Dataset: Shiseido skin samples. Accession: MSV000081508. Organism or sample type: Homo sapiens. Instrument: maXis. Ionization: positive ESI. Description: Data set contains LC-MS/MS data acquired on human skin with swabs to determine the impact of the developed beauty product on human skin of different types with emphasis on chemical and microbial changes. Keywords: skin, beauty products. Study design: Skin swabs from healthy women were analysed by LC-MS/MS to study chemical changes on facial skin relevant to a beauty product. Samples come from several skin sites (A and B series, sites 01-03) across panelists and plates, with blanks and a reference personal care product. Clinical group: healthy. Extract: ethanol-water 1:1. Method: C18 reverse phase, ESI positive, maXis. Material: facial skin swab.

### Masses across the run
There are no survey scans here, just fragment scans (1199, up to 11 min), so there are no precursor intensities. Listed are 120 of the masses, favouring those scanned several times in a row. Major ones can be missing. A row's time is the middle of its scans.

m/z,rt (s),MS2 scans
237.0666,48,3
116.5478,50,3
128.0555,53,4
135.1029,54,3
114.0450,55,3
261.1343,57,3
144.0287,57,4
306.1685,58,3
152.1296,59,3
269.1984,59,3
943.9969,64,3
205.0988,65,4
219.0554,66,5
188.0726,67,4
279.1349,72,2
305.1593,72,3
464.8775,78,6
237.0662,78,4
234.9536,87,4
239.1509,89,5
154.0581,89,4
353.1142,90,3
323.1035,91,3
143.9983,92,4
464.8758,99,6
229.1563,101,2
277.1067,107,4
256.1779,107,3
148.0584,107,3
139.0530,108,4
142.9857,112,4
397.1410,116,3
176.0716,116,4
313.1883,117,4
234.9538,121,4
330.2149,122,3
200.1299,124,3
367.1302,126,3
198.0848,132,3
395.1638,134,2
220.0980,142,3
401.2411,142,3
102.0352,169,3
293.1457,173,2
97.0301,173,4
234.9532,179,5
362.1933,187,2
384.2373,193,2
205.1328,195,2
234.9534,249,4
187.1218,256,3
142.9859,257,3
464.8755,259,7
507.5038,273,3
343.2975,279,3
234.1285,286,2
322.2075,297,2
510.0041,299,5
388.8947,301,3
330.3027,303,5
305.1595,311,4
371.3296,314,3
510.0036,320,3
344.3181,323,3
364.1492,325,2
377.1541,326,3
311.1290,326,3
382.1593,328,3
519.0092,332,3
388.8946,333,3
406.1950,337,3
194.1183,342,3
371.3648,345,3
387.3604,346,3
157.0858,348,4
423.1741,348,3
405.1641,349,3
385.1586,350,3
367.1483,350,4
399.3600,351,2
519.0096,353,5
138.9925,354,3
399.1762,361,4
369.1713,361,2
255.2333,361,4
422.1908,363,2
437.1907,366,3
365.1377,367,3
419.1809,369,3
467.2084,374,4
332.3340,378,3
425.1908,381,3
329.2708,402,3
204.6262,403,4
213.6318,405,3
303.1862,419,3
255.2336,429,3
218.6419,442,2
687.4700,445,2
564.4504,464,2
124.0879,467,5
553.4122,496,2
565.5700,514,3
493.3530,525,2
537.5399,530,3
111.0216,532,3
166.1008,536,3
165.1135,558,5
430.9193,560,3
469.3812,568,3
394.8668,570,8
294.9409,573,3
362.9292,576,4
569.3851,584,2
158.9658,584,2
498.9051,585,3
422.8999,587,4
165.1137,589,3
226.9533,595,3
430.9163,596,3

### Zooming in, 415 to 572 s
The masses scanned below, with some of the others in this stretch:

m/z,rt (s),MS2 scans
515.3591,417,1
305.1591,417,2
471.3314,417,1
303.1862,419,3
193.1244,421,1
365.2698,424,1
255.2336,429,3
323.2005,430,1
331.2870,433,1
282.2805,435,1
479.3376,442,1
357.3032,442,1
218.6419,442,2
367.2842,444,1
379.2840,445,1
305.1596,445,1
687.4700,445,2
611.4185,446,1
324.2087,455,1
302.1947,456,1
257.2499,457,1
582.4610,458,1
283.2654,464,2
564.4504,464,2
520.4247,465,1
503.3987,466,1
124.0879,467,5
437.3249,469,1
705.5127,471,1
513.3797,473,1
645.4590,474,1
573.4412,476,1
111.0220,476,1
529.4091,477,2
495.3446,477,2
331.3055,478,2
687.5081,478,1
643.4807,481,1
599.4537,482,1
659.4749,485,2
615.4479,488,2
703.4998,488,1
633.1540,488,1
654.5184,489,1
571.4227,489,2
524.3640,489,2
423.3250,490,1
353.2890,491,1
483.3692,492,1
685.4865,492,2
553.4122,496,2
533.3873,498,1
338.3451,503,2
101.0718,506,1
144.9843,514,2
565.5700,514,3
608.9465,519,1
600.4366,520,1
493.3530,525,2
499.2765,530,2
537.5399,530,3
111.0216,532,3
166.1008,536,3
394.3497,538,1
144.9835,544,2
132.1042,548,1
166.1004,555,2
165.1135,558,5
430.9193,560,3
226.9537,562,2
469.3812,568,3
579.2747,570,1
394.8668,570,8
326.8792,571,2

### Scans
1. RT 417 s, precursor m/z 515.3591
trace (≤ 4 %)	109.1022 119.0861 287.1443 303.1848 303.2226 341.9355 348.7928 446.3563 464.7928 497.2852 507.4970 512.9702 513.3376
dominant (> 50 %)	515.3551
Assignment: Tentative composition C26H52NaO8+. This ion alone may not settle the call.

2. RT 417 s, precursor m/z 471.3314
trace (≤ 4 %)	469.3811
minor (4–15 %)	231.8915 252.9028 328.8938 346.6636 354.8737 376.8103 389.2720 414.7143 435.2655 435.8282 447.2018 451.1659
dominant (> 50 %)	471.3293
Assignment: Tentative composition C24H48NaO7+. This ion alone may not settle the call.

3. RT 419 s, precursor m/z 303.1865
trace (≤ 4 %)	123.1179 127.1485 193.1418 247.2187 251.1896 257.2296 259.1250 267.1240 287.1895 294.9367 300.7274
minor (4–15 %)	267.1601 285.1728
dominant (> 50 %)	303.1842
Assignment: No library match. No formula scored well. Fragments with one fitting formula: 127.1485 C9H19+, 123.1179 C9H15+.

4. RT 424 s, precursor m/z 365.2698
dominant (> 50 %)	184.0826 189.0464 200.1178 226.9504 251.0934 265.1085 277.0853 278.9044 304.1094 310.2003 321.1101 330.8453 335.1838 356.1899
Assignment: Tentative composition C20H38NaO4+. This ion alone may not settle the call.

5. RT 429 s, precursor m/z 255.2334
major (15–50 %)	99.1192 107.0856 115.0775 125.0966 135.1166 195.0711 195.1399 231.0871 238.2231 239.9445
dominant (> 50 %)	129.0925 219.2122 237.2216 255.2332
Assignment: Tentative composition C16H31O2+.

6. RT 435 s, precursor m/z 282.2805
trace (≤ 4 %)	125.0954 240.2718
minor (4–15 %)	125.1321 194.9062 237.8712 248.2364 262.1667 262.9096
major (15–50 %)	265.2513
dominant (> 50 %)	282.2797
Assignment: Tentative composition C18H36NO+. Confidence 0.90.
Peak assignments:
  282.2797 = precursor
  265.2513 = C18H33O+ (loss of NH3)
  248.2364 = C17H30N+
  125.1321 = C9H17+
  125.0954 = C8H13O+

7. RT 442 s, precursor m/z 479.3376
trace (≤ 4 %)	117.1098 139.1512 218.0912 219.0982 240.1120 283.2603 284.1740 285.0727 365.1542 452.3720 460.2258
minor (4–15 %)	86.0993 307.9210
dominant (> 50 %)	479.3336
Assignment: Tentative composition C26H48NaO6+. This ion alone may not settle the call.

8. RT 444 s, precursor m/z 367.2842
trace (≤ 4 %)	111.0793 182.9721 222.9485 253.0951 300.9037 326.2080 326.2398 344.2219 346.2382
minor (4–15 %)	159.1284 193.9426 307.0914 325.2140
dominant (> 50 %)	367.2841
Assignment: Tentative composition C20H40NaO4+. This ion alone may not settle the call.

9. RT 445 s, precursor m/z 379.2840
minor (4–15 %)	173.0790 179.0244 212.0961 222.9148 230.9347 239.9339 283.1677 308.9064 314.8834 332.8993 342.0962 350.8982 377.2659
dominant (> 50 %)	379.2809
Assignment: The ion is C21H40NaO4+. This ion alone may not settle the call.

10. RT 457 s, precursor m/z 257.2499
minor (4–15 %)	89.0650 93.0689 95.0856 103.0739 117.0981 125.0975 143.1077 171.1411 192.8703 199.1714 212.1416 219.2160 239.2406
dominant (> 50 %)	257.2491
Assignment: The ion is C16H33O2+. A better scan would help confirm this.

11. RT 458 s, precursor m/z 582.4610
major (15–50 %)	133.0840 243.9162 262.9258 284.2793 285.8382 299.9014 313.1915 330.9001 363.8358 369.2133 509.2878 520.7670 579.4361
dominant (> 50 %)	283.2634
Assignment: The ion is C30H64NO9+. A better scan would help confirm this. Much of the strong signal is not assigned to this ion.

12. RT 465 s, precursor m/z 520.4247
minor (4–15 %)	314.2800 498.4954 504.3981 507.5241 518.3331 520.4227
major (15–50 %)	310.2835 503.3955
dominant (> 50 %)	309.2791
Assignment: Tentative composition C28H58NO7+. This ion alone may not settle the call. Much of the strong signal is not assigned to this ion.

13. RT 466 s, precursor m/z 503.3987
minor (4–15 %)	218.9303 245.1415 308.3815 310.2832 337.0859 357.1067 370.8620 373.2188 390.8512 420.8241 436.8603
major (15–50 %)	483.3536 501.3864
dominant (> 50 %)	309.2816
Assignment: Tentative composition C28H55O7+. This ion alone may not settle the call. Much of the strong signal is not assigned to this ion.

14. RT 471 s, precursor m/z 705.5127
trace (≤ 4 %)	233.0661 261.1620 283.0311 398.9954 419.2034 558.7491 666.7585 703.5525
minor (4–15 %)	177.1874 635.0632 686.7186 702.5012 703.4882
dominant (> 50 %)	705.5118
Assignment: Tentative composition C36H74NaO11+. This ion alone may not settle the call.

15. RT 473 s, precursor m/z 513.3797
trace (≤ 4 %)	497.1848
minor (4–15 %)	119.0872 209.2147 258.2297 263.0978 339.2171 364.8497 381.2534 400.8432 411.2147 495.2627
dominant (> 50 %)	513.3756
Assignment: The ion is C27H54NaO7+. This ion alone may not settle the call.

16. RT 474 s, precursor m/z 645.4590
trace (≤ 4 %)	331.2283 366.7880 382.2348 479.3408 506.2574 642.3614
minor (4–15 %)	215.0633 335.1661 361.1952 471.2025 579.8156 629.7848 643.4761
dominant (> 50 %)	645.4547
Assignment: Tentative composition C33H66NaO10+. This ion alone may not settle the call.

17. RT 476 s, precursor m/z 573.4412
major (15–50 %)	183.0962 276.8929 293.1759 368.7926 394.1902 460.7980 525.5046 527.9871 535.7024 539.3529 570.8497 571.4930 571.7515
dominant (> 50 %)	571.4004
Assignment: Tentative composition C30H62NaO8+. This ion alone may not settle the call.

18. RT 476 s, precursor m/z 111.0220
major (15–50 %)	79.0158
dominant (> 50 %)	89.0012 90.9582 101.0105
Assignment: Tentative composition C2H8O3P+. A better scan would help confirm this. Much of the strong signal is not assigned to this ion.

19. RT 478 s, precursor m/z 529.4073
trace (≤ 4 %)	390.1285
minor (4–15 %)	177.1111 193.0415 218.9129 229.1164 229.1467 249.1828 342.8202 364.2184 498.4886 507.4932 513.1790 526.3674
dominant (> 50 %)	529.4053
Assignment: The ion is C28H58NaO7+. This ion alone may not settle the call.

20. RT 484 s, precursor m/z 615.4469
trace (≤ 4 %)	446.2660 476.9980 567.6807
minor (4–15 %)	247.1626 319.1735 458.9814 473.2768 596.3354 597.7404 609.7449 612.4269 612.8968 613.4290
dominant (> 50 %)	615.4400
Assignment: Tentative composition C32H64NaO9+. This ion alone may not settle the call.

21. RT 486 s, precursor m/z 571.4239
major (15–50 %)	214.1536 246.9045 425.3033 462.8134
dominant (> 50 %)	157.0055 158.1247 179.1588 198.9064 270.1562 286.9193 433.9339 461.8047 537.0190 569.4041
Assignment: Tentative composition C30H60NaO8+. This ion alone may not settle the call.

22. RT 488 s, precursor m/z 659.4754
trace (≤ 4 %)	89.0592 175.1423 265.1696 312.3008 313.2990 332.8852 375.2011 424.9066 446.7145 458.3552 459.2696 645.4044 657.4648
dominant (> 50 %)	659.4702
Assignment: Tentative composition C34H68NaO10+. This ion alone may not settle the call.

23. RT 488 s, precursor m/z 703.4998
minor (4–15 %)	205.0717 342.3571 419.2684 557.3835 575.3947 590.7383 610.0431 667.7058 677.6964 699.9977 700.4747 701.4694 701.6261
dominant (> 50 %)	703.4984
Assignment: Tentative composition C36H72NaO11+. This ion alone may not settle the call.

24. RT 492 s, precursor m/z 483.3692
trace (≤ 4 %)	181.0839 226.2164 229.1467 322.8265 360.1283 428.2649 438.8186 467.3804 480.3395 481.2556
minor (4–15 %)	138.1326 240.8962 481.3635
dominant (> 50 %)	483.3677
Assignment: Tentative composition C26H52NaO6+. This ion alone may not settle the call.

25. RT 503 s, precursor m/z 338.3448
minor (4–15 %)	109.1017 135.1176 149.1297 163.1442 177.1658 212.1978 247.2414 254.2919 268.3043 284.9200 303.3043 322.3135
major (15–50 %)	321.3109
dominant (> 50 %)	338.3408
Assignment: Tentative composition C22H44NO+.

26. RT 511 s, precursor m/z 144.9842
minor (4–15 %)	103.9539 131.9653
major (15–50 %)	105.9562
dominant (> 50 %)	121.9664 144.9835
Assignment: Tentative composition C5H2N2NaS+. A better scan would help confirm this.

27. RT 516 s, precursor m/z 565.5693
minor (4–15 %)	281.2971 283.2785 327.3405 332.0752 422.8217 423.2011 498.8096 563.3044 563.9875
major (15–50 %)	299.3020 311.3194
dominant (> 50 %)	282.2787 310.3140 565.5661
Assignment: Tentative composition C36H73N2O2+. Confidence 0.58.
Peak assignments:
  565.5661 = precursor
  327.3405 = C20H43N2O+
  310.3140 = C20H40NO+
  282.2787 = C18H36NO+
  281.2971 = C18H37N2+
Ranked candidates for C36H72N2O2 [M+H]+:
  37% N-[2-(hexadecanoylamino)ethyl]octadecanamide, CCCCCCCCCCCCCCCCCC(=O)NCCNC(=O)CCCCCCCCCCCCCCC
  5% N-[4-(hexadecanoylamino)butyl]hexadecanamide, CCCCCCCCCCCCCCCC(=O)NCCCCNC(=O)CCCCCCCCCCCCCCC
  58% something else

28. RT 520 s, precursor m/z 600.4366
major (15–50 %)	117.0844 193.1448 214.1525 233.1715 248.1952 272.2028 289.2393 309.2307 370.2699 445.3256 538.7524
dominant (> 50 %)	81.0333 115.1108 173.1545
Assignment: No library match. Candidate ion formulas, none certain: C35H58N3O5+, score 0.11.

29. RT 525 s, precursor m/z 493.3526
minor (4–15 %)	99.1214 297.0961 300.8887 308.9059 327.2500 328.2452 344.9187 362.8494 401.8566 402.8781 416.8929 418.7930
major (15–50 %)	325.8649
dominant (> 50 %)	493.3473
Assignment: Tentative composition C27H50NaO6+. A better scan would help confirm this.

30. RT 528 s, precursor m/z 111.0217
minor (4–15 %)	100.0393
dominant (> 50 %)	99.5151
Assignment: Tentative composition C2H8O3P+. A better scan would help confirm this.

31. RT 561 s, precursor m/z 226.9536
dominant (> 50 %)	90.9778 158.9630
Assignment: Reads as salt cluster ion. A better scan would help confirm this. Confidence 0.95.

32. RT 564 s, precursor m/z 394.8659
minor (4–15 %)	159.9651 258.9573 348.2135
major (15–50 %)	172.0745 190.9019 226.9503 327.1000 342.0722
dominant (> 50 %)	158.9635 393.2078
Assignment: Probably not a sample metabolite as such: salt cluster ion, C3H7O8Cl2Na5K+. Confidence 0.95.

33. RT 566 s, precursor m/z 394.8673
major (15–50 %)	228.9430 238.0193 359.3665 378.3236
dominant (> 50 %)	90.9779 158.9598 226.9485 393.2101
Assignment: Reads as inorganic or metal-containing ion. Confidence 0.80.

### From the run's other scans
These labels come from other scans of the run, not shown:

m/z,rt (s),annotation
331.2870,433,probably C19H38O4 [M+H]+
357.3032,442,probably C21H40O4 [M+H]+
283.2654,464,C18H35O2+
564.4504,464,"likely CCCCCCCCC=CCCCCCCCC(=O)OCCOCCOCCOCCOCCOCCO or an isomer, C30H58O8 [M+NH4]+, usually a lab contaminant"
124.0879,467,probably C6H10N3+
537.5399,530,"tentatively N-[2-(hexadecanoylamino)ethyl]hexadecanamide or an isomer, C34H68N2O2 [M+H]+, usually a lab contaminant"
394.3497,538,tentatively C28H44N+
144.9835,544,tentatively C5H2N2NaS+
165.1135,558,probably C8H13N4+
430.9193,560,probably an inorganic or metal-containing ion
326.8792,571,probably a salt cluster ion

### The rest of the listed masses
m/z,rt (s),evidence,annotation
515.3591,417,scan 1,tentatively C26H52NaO8+
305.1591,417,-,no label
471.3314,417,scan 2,tentatively C24H48NaO7+
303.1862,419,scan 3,no label
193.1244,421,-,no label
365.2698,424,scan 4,tentatively C20H38NaO4+
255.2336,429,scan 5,tentatively C16H31O2+
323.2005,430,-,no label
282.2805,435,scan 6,tentatively C18H36NO+
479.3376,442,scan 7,tentatively C26H48NaO6+
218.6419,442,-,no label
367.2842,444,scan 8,tentatively C20H40NaO4+
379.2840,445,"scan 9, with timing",probably [M+Na]+ of the molecule that gives 357.3032 (C21H40O4)
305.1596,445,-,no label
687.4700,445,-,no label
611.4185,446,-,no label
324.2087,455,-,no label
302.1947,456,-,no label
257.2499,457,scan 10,probably C16H33O2+
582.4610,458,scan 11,probably C30H64NO9+ (the spectrum may be mixed)
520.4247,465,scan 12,tentatively C28H58NO7+ (the spectrum may be mixed)
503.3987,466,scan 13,tentatively C28H55O7+ (the spectrum may be mixed)
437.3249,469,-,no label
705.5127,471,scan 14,tentatively C36H74NaO11+
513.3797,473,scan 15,probably C27H54NaO7+
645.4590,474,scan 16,tentatively C33H66NaO10+
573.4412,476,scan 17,tentatively C30H62NaO8+
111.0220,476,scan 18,tentatively C2H8O3P+ (the spectrum may be mixed)
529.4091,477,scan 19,probably C28H58NaO7+
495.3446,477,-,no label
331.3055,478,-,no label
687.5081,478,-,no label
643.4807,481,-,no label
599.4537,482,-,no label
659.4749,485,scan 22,tentatively C34H68NaO10+
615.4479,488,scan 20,tentatively C32H64NaO9+
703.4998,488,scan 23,tentatively C36H72NaO11+
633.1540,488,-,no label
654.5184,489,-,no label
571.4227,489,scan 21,tentatively C30H60NaO8+
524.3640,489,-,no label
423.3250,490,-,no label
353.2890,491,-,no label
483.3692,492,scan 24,tentatively C26H52NaO6+
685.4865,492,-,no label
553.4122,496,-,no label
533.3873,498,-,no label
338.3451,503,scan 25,tentatively C22H44NO+
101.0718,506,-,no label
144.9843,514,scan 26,tentatively C5H2N2NaS+
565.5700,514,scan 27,tentatively C36H73N2O2+
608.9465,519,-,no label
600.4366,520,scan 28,no label
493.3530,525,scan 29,tentatively C27H50NaO6+
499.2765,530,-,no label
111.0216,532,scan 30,tentatively C2H8O3P+
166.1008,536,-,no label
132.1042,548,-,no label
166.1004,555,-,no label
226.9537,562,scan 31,probably a salt cluster ion
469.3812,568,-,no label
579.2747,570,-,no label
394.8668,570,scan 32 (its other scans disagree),probably a salt cluster ion

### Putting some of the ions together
- At 442 s, 2 masses probably come from one molecule, C21H40O4: 357.3032 [M+H]+ and 379.2840 [M+Na]+.